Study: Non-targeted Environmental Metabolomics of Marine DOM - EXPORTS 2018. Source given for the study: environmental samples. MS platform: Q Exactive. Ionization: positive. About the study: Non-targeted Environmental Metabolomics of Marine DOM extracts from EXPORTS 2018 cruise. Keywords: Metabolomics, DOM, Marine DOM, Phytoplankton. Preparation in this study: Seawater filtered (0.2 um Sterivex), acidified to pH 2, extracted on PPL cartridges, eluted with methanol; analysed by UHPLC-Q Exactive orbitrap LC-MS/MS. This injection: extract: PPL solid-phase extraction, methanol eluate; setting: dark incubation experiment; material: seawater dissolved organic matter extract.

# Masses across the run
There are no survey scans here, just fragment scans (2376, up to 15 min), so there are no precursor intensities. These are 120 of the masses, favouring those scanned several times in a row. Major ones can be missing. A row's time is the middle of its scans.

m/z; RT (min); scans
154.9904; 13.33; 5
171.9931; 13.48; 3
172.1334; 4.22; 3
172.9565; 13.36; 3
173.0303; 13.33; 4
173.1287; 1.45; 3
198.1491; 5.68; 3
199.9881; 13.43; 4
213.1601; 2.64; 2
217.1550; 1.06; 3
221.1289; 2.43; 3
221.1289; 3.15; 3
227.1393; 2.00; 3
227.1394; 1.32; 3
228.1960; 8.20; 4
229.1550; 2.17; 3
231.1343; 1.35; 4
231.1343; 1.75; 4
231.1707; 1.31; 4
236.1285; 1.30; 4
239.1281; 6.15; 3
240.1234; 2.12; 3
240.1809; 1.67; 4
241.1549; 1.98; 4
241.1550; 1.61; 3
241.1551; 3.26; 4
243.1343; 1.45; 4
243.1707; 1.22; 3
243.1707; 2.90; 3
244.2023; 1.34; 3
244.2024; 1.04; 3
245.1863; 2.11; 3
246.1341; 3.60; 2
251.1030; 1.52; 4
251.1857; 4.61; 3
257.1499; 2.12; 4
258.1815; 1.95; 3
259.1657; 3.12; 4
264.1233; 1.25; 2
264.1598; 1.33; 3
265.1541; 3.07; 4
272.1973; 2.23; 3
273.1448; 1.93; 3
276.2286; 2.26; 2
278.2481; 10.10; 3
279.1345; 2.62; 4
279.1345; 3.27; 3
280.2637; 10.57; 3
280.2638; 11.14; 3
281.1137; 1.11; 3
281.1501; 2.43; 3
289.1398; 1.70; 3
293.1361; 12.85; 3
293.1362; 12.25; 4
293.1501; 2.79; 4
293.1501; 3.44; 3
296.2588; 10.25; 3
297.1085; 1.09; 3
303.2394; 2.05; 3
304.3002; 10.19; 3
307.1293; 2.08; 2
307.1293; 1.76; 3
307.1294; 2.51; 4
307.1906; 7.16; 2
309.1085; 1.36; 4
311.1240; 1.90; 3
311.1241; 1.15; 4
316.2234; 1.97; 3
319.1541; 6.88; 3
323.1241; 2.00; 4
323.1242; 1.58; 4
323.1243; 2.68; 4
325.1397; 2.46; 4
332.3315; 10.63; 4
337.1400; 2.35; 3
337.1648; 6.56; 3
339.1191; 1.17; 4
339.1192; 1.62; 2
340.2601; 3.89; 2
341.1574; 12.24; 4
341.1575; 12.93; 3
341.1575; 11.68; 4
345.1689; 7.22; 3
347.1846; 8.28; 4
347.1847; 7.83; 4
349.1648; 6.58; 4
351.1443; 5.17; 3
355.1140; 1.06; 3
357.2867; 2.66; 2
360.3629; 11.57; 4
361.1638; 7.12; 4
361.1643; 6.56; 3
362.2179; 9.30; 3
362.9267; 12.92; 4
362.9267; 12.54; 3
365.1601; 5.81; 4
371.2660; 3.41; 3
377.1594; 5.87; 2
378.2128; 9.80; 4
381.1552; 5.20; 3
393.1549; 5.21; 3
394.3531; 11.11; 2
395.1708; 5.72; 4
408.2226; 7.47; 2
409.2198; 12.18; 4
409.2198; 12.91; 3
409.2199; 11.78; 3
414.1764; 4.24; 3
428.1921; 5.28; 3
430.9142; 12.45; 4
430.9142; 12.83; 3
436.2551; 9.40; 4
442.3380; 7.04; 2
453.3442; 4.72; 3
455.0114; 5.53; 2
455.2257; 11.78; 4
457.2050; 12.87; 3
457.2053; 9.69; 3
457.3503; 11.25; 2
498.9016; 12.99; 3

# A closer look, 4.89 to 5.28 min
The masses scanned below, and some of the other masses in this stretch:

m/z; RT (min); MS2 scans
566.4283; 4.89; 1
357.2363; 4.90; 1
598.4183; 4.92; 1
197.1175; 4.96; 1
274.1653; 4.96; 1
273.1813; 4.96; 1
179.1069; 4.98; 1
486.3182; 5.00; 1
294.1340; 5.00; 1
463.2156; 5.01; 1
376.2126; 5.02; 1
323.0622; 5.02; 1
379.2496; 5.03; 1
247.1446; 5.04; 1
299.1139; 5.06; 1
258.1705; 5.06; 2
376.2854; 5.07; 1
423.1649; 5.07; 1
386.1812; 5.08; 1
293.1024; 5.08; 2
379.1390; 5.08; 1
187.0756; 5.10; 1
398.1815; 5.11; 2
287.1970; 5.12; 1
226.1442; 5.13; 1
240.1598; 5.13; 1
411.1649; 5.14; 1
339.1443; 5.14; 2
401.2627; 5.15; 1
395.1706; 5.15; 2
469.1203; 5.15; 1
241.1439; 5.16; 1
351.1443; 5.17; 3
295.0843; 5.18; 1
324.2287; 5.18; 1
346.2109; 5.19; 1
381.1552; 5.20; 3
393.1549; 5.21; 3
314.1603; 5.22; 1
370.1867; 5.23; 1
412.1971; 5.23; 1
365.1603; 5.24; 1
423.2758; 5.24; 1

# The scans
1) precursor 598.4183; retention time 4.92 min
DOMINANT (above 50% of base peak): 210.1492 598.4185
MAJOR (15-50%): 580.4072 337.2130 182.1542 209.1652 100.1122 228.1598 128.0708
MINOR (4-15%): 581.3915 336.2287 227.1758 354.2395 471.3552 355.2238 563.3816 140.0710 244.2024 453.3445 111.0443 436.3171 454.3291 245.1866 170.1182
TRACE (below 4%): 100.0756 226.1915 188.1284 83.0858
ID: Likely formula C30H55N5O7 ([M+H]+, ion C30H56N5O7+). Estimated probability 0.89.
Annotated peaks:
  100.1122: C6H14N+
  111.0443: C6H7O2+
  128.0708: C6H10NO2+
  140.0710: C7H10NO2+
  170.1182: C9H16NO2+
  182.1542: C11H20NO+
  209.1652: C12H21N2O+
  210.1492: C12H20NO2+
  227.1758: C12H23N2O2+
  228.1598: C12H22NO3+
  244.2024: C12H26N3O2+
  245.1866: C12H25N2O3+
  336.2287: C18H30N3O3+
  337.2130: C18H29N2O4+
  354.2395: C18H32N3O4+
  355.2238: C18H31N2O5+
  436.3171: C24H42N3O4+ (C6H14N2O3 lost)
  453.3445: C24H45N4O4+ (C6H11NO3 lost)
  471.3552: C24H47N4O5+ (C6H9NO2 lost)
  563.3816: C30H51N4O6+ (H2O + NH3 lost)
  580.4072: C30H54N5O6+ (H2O lost)
  581.3915: C30H53N4O7+ (NH3 lost)
  598.4185: C30H56N5O7+ precursor

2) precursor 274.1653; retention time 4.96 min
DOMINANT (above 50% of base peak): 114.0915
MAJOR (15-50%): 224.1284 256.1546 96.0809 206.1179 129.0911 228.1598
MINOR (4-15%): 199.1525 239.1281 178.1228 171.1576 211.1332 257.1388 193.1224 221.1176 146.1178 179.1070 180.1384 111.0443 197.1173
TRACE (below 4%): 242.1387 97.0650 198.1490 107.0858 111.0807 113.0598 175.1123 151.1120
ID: [M+H]+ of C13H23NO5; best candidate, uncertain: 6-[(6-methoxy-6-oxohexyl)amino]-6-oxohexanoic acid, COC(=O)CCCCCNC(=O)CCCCC(=O)O. Estimated probability 0.65.
Annotated peaks:
  96.0809: C6H10N+ (C7H14O5 lost)
  111.0443: C6H7O2+ (C7H17NO3 lost)
  114.0915: C6H12NO+ (C7H12O4 lost)
  129.0911: C7H13O2+ (C6H11NO3 lost)
  146.1178: C7H16NO2+ (C6H8O3 lost)
  178.1228: C11H16NO+
  179.1070: C11H15O2+
  180.1384: C11H18NO+ (C2H6O4 lost)
  193.1224: C12H17O2+
  197.1173: C11H17O3+ (C2H7NO2 lost)
  206.1179: C12H16NO2+
  211.1332: C12H19O3+ (CH5NO2 lost)
  221.1176: C13H17O3+ (2 H2O + NH3 lost)
  224.1284: C12H18NO3+
  228.1598: C12H22NO3+ (CH2O2 lost)
  239.1281: C13H19O4+ (H2O + NH3 lost)
  256.1546: C13H22NO4+ (H2O lost)
  257.1388: C13H21O5+ (NH3 lost)
Possible structures for C13H23NO5 [M+H]+ (probability):
  6-[(6-methoxy-6-oxohexyl)amino]-6-oxohexanoic acid, COC(=O)CCCCCNC(=O)CCCCC(=O)O (65%)
  something else (35%)

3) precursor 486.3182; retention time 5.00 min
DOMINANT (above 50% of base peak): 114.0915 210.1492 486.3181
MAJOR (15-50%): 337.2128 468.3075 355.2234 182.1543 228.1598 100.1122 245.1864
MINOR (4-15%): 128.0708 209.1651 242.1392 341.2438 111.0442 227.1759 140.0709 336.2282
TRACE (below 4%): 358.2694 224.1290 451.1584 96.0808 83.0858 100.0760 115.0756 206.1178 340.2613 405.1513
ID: Tentatively O=C(O)CCCCCNC(=O)CCCCCNC(=O)CCCCCNC(=O)CCCCC(=O)O or a related isomer (C24H43N3O7, [M+H]+). Estimated probability 0.51. Class: Carboxylic acids and derivatives.
Annotated peaks:
  100.1122: C6H14N+
  111.0442: C6H7O2+
  114.0915: C6H12NO+
  128.0708: C6H10NO2+
  140.0709: C7H10NO2+
  182.1543: C11H20NO+
  209.1651: C12H21N2O+
  210.1492: C12H20NO2+
  227.1759: C12H23N2O2+
  228.1598: C12H22NO3+
  242.1392: C12H20NO4+
  245.1864: C12H25N2O3+
  336.2282: C18H30N3O3+ (C6H14O4 lost)
  337.2128: C18H29N2O4+ (C6H15NO3 lost)
  341.2438: C18H33N2O4+ (C6H11NO3 lost)
  355.2234: C18H31N2O5+ (C6H13NO2 lost)
  468.3075: C24H42N3O6+ (H2O lost)
  486.3181: C24H44N3O7+ precursor
Possible structures for C24H43N3O7 [M+H]+ (probability):
  O=C(O)CCCCCNC(=O)CCCCCNC(=O)CCCCCNC(=O)CCCCC(=O)O (18%)
  something else (82%)

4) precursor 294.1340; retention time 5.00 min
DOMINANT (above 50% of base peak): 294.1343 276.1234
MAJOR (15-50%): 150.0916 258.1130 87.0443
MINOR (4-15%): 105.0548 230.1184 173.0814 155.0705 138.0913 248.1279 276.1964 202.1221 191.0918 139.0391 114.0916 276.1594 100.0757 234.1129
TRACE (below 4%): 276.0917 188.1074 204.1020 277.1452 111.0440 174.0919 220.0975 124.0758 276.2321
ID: Likely formula C15H19NO5 ([M+H]+, ion C15H20NO5+). Estimated probability 0.71.
Annotated peaks:
  87.0443: C4H7O2+
  100.0757: C5H10NO+ (C10H10O4 lost)
  105.0548: C4H9O3+ (C11H11NO2 lost)
  114.0916: C6H12NO+ (C9H8O4 lost)
  138.0913: C8H12NO+ (C7H8O4 lost)
  139.0391: C7H7O3+ (C8H13NO2 lost)
  150.0916: C9H12NO+ (C6H8O4 lost)
  155.0705: C8H11O3+ (C7H9NO2 lost)
  173.0814: C8H13O4+ (C7H7NO lost)
  188.1074: C12H14NO+ (C3H6O4 lost)
  191.0918: C8H15O5+ (C7H5N lost)
  202.1221: C13H16NO+ (C2H4O4 lost)
  204.1020: C12H14NO2+ (C3H6O3 lost)
  230.1184: C14H16NO2+ (CH2O2 + H2O lost)
  234.1129: C13H16NO3+ (C2H4O2 lost)
  248.1279: C14H18NO3+ (CH2O2 lost)
  258.1130: C15H16NO3+ (2 H2O lost)
  276.1234: C15H18NO4+ (H2O lost)
  294.1343: C15H20NO5+ precursor

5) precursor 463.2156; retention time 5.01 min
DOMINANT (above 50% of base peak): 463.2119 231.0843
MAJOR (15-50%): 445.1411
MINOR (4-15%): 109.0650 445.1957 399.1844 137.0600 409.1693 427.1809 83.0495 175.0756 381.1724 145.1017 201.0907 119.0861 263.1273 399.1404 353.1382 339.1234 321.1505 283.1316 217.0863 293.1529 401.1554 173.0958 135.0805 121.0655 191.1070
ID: Small ions: 173.0958 C12H13O+, 145.1017 C11H13+, 137.0600 C8H9O2+, 135.0805 C9H11O+, 119.0861 C9H11+, 109.0650 C7H9O+, 83.0495 C5H7O+. Formula: undetermined. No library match.

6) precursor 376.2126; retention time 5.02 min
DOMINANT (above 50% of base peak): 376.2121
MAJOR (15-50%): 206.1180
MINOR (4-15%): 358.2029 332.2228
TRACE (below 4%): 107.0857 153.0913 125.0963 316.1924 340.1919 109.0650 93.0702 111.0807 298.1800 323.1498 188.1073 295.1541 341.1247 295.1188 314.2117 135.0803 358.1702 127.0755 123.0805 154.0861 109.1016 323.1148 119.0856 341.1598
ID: The ion is C21H30NO5+. Estimated probability 1.00.
Annotated peaks:
  93.0702: C7H9+
  107.0857: C8H11+
  109.0650: C7H9O+
  109.1016: C8H13+
  111.0807: C7H11O+
  119.0856: C9H11+
  125.0963: C8H13O+
  127.0755: C7H11O2+
  135.0803: C9H11O+
  153.0913: C9H13O2+
  154.0861: C8H12NO2+
  188.1073: C12H14NO+ (C9H16O4 lost)
  206.1180: C12H16NO2+ (C9H14O3 lost)
  295.1541: C16H23O5+ (C5H7N lost)
  298.1800: C19H24NO2+ (C2H6O3 lost)
  314.2117: C20H28NO2+ (CH2O3 lost)
  332.2228: C20H30NO3+ (CO2 lost)
  340.1919: C21H26NO3+ (2 H2O lost)
  376.2121: C21H30NO5+ precursor

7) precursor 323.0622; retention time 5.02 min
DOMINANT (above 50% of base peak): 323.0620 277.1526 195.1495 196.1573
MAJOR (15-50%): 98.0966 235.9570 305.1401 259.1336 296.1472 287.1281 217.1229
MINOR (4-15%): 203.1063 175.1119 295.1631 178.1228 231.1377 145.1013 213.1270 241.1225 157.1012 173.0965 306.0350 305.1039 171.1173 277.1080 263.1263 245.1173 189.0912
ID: Losses from the precursor: NH3 to 306.0350. Small ions: 98.0966 C6H12N+. Formula: undetermined. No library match.

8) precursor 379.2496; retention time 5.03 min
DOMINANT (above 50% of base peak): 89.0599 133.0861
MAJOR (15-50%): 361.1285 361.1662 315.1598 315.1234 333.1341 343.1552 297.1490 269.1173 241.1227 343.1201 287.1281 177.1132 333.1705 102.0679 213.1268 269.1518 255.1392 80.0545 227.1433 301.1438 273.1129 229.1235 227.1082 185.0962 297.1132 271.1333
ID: Tentative composition C22H35O5+.

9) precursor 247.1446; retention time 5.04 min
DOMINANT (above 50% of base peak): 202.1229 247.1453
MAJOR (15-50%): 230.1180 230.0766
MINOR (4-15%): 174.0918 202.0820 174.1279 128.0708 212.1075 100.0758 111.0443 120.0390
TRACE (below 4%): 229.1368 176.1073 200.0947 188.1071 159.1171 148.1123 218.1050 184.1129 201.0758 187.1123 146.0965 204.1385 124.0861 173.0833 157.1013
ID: The ion is C14H19N2O2+. Estimated probability 1.00.
Annotated peaks:
  100.0758: C5H10NO+ (C9H9NO lost)
  111.0443: C6H7O2+ (C8H12N2 lost)
  128.0708: C6H10NO2+ (C8H9N lost)
  174.0918: C11H12NO+ (C3H7NO lost)
  174.1279: C12H16N+ (C2H3NO2 lost)
  202.1229: C13H16NO+ (CH3NO lost)
  212.1075: C14H14NO+ (H2O + NH3 lost)
  230.1180: C14H16NO2+ (NH3 lost)
  247.1453: C14H19N2O2+ precursor

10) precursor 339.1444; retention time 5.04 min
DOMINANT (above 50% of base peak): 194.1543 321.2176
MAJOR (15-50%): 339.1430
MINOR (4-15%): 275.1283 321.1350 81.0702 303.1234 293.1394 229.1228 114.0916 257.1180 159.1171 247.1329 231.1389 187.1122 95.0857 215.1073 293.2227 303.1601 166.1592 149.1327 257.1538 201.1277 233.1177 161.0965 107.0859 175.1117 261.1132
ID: Tentative composition C17H23O7+. Some main peaks are unassigned, so the spectrum may be mixed.

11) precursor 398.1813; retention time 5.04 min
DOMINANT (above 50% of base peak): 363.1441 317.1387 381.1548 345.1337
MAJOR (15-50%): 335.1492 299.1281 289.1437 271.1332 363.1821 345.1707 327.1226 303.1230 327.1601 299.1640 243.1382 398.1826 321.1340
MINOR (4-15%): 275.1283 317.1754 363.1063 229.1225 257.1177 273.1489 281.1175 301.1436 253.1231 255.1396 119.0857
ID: The ion is C19H28NO8+. Estimated probability 1.00.
Annotated peaks:
  119.0857: C9H11+
  229.1225: C15H17O2+ (C4H11NO6 lost)
  243.1382: C16H19O2+ (C3H9NO6 lost)
  253.1231: C17H17O2+
  257.1177: C16H17O3+
  271.1332: C17H19O3+
  273.1489: C17H21O3+ (C2H7NO5 lost)
  275.1283: C16H19O4+ (C3H9NO4 lost)
  281.1175: C18H17O3+
  289.1437: C17H21O4+ (C2H7NO4 lost)
  299.1281: C18H19O4+
  301.1436: C18H21O4+
  303.1230: C17H19O5+
  317.1387: C18H21O5+
  321.1340: C17H21O6+ (C2H7NO2 lost)
  327.1226: C19H19O5+
  335.1492: C18H23O6+ (CH5NO2 lost)
  345.1337: C19H21O6+ (2 H2O + NH3 lost)
  363.1441: C19H23O7+ (H2O + NH3 lost)
  381.1548: C19H25O8+ (NH3 lost)
  398.1826: C19H28NO8+ precursor

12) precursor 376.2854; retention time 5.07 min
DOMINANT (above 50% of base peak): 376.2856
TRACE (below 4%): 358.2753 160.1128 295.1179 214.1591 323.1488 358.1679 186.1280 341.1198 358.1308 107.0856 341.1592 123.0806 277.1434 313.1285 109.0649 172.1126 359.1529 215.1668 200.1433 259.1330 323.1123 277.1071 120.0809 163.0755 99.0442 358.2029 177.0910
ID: The ion is C23H38NO3+. Estimated probability 0.91.
Annotated peaks:
  99.0442: C5H7O2+
  107.0856: C8H11+
  109.0649: C7H9O+
  120.0809: C8H10N+
  160.1128: C11H14N+
  163.0755: C10H11O2+
  172.1126: C12H14N+
  177.0910: C11H13O2+ (C12H25NO lost)
  186.1280: C13H16N+ (C10H22O3 lost)
  200.1433: C14H18N+ (C9H20O3 lost)
  214.1591: C15H20N+ (C8H18O3 lost)
  215.1668: C15H21N+•
  358.2753: C23H36NO2+ (H2O lost)
  376.2856: C23H38NO3+ precursor

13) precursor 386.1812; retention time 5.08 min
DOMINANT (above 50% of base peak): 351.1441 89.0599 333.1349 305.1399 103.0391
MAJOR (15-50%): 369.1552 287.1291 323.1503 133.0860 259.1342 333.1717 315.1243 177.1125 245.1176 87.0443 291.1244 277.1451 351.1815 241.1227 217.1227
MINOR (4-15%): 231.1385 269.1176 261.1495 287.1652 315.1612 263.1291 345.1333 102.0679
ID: Likely formula C18H24O8 ([M+NH4]+, ion C18H28NO8+). Estimated probability 0.99.
Annotated peaks:
  87.0443: C4H7O2+
  89.0599: C4H9O2+
  103.0391: C4H7O3+
  133.0860: C6H13O3+
  177.1125: C8H17O4+
  217.1227: C14H17O2+ (C4H11NO6 lost)
  231.1385: C15H19O2+ (C3H9NO6 lost)
  241.1227: C16H17O2+
  245.1176: C15H17O3+
  261.1495: C16H21O3+ (C2H7NO5 lost)
  263.1291: C15H19O4+ (C3H9NO4 lost)
  269.1176: C17H17O3+
  287.1291: C17H19O4+
  351.1441: C18H23O7+ (H2O + NH3 lost)
  369.1552: C18H25O8+ (NH3 lost)

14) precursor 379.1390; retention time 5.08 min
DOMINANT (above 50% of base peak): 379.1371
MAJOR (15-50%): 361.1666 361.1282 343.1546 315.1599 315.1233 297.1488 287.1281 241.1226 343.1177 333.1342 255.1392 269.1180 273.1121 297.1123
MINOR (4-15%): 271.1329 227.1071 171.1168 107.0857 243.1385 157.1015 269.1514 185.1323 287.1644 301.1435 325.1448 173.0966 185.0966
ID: The ion is C19H23O8+. Estimated probability 0.98.
Annotated peaks:
  107.0857: C8H11+
  157.1015: C12H13+
  171.1168: C13H15+
  173.0966: C12H13O+
  185.0966: C13H13O+ (C6H10O7 lost)
  185.1323: C14H17+ (C5H6O8 lost)
  227.1071: C15H15O2+ (C4H8O6 lost)
  241.1226: C16H17O2+ (C3H6O6 lost)
  243.1385: C16H19O2+ (C3H4O6 lost)
  255.1392: C17H19O2+ (C2H4O6 lost)
  269.1180: C17H17O3+ (C2H6O5 lost)
  271.1329: C17H19O3+ (C2H4O5 lost)
  273.1121: C16H17O4+ (C3H6O4 lost)
  287.1281: C17H19O4+ (C2H4O4 lost)
  297.1123: C18H17O4+
  301.1435: C18H21O4+ (CH2O4 lost)
  315.1233: C18H19O5+ (CH2O2 + H2O lost)
  333.1342: C18H21O6+ (CH2O2 lost)
  343.1177: C19H19O6+ (2 H2O lost)
  361.1282: C19H21O7+ (H2O lost)
  379.1371: C19H23O8+ precursor

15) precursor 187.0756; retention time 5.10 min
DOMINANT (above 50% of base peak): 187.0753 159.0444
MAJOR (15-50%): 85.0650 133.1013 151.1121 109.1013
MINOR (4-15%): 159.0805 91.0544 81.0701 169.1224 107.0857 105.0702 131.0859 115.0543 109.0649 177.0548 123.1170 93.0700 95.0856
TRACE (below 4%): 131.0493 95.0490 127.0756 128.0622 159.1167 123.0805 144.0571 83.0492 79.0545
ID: The ion is C12H11O2+.

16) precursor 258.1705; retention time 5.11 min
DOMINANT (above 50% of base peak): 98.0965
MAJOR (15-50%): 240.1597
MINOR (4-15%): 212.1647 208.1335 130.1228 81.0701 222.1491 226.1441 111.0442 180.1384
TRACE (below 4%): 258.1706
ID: Likely formula C13H23NO4 ([M+H]+, ion C13H24NO4+). Estimated probability 0.89.
Annotated peaks:
  81.0701: C6H9+ (C7H15NO4 lost)
  98.0965: C6H12N+ (C7H12O4 lost)
  111.0442: C6H7O2+ (C7H17NO2 lost)
  130.1228: C7H16NO+ (C6H8O3 lost)
  180.1384: C11H18NO+ (C2H6O3 lost)
  208.1335: C12H18NO2+
  212.1647: C12H22NO2+ (CH2O2 lost)
  222.1491: C13H20NO2+ (2 H2O lost)
  226.1441: C12H20NO3+ (CH4O lost)
  240.1597: C13H22NO3+ (H2O lost)
  258.1706: C13H24NO4+ precursor
Possible structures for C13H23NO4 [M+H]+ (probability):
  6-[[(1S,2S)-2-methoxycyclohexyl]amino]-6-oxohexanoic acid, COC1CCCCC1NC(=O)CCCCC(=O)O (39%)
  COC1CC(NC(=O)CCCCC(=O)O)C1(C)C (7%)
  something else (54%)

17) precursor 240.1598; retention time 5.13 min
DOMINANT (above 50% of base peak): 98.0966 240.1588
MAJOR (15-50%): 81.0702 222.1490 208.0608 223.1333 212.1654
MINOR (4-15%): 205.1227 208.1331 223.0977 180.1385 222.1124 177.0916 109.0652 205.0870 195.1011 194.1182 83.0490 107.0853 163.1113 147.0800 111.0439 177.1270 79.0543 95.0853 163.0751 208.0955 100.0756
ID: The ion is C13H22NO3+. Estimated probability 0.97.
Annotated peaks:
  79.0543: C6H7+ (C7H15NO3 lost)
  81.0702: C6H9+ (C7H13NO3 lost)
  83.0490: C5H7O+ (C8H15NO2 lost)
  95.0853: C7H11+ (C6H11NO3 lost)
  98.0966: C6H12N+ (C7H10O3 lost)
  100.0756: C5H10NO+ (C8H12O2 lost)
  107.0853: C8H11+ (C5H11NO3 lost)
  109.0652: C7H9O+ (C6H13NO2 lost)
  111.0439: C6H7O2+ (C7H15NO lost)
  147.0800: C10H11O+
  163.0751: C10H11O2+
  163.1113: C11H15O+ (C2H7NO2 lost)
  177.0916: C11H13O2+
  177.1270: C12H17O+ (CH5NO2 lost)
  180.1385: C11H18NO+ (C2H4O2 lost)
  194.1182: C11H16NO2+ (C2H6O lost)
  195.1011: C11H15O3+ (C2H7N lost)
  205.1227: C13H17O2+ (H2O + NH3 lost)
  208.1331: C12H18NO2+ (CH4O lost)
  212.1654: C12H22NO2+ (CO lost)
  222.1490: C13H20NO2+ (H2O lost)
  223.1333: C13H19O3+ (NH3 lost)
  240.1588: C13H22NO3+ precursor

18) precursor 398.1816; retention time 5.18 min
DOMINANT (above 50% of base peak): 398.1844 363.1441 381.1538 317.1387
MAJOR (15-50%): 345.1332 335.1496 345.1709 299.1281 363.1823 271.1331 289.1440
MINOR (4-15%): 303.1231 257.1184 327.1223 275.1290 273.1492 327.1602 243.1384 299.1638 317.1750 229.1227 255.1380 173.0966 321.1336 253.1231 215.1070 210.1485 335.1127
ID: Losses from the precursor: H2O + NH3 to 363.1441. Ranked ion formulas (unconfirmed): C19H28NO8+ 0.79. If C19H28NO8+: assigned product ions: 381.1538 C19H25O8+, 363.1441 C19H23O7+, 345.1332 C19H21O6+, 335.1496 C18H23O6+, 335.1127 C17H19O7+, 327.1223 C19H19O5+, 321.1336 C17H21O6+, 317.1387 C18H21O5+, 303.1231 C17H19O5+, 299.1281 C18H19O4+, 289.1440 C17H21O4+, 275.1290 C16H19O4+, 273.1492 C17H21O3+, 271.1331 C17H19O3+, 257.1184 C16H17O3+, 255.1380 C17H19O2+, 253.1231 C17H17O2+, 243.1384 C16H19O2+, 229.1227 C15H17O2+, 215.1070 C14H15O2+, 210.1485 C12H20NO2+, 173.0966 C12H13O+. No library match.

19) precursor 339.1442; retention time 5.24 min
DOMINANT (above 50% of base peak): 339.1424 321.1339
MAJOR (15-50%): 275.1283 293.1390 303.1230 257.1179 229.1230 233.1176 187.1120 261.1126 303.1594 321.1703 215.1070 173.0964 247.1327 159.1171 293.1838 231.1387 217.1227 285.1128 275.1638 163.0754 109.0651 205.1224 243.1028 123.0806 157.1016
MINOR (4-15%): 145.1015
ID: The ion is C17H23O7+. Estimated probability 1.00.
Annotated peaks:
  109.0651: C7H9O+
  145.1015: C11H13+ (C6H10O7 lost)
  157.1016: C12H13+ (C5H10O7 lost)
  159.1171: C12H15+ (C5H8O7 lost)
  163.0754: C10H11O2+ (C7H12O5 lost)
  173.0964: C12H13O+ (C5H10O6 lost)
  187.1120: C13H15O+ (C4H8O6 lost)
  205.1224: C13H17O2+ (C4H6O5 lost)
  215.1070: C14H15O2+ (C3H8O5 lost)
  217.1227: C14H17O2+ (C3H6O5 lost)
  229.1230: C15H17O2+ (C2H6O5 lost)
  231.1387: C15H19O2+ (C2H4O5 lost)
  233.1176: C14H17O3+ (C3H6O4 lost)
  243.1028: C15H15O3+
  247.1327: C15H19O3+ (C2H4O4 lost)
  257.1179: C16H17O3+
  261.1126: C15H17O4+ (C2H6O3 lost)
  275.1283: C16H19O4+ (CH2O2 + H2O lost)
  285.1128: C17H17O4+ (3 H2O lost)
  293.1390: C16H21O5+ (CH2O2 lost)
  303.1230: C17H19O5+ (2 H2O lost)
  321.1339: C17H21O6+ (H2O lost)
  339.1424: C17H23O7+ precursor

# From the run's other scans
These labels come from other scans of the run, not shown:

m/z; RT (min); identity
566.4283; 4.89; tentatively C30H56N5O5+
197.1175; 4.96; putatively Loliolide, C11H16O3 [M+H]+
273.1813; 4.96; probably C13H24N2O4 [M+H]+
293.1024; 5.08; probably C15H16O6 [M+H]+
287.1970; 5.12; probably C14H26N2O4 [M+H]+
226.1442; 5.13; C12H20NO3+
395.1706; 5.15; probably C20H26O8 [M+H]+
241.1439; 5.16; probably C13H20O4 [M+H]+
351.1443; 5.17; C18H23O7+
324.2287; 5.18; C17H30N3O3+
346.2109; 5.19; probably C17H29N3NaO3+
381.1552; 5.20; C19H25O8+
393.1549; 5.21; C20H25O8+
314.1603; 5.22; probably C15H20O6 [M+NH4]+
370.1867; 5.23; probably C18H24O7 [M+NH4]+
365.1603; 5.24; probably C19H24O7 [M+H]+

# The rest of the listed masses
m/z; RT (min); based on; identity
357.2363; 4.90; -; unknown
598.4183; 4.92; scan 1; probably C30H55N5O7 [M+H]+
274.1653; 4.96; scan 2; tentatively 6-[(6-methoxy-6-oxohexyl)amino]-6-oxohexanoic acid, C13H23NO5 [M+H]+, usually a lab contaminant
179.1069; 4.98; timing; probably [M+H-H2O]+ of the molecule that gives 197.1175 (putatively Loliolide)
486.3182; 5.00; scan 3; tentatively O=C(O)CCCCCNC(=O)CCCCCNC(=O)CCCCCNC(=O)CCCCC(=O)O or an isomer, C24H43N3O7 [M+H]+, usually a lab contaminant
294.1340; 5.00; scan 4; probably C15H19NO5 [M+H]+
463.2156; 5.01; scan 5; unknown
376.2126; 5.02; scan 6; C21H30NO5+
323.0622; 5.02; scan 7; unknown
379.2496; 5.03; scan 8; tentatively C22H35O5+
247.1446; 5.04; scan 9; C14H19N2O2+
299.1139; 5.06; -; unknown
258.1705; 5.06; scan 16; probably C13H23NO4 [M+H]+
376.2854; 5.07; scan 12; C23H38NO3+
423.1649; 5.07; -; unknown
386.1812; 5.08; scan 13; probably C18H24O8 [M+NH4]+
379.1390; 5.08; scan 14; C19H23O8+
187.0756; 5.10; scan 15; probably C12H11O2+
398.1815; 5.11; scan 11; C19H28NO8+
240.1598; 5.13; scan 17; C13H22NO3+
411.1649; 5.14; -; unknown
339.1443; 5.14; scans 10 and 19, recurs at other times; tentatively C17H23O7+ (the spectrum may be mixed) (perhaps background, or a peak's tail)
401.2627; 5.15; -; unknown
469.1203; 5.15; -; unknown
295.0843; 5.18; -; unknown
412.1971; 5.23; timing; probably [M+NH4]+ of the molecule that gives 395.1706 (C20H26O8)
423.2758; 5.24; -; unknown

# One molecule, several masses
- At 4.96 min, 2 masses probably come from one molecule, putatively Loliolide (C11H16O3): 197.1175 [M+H]+ and 179.1069 [M+H-H2O]+.
- At 5.15 min, 2 masses probably come from one molecule, C20H26O8: 395.1706 [M+H]+ and 412.1971 [M+NH4]+.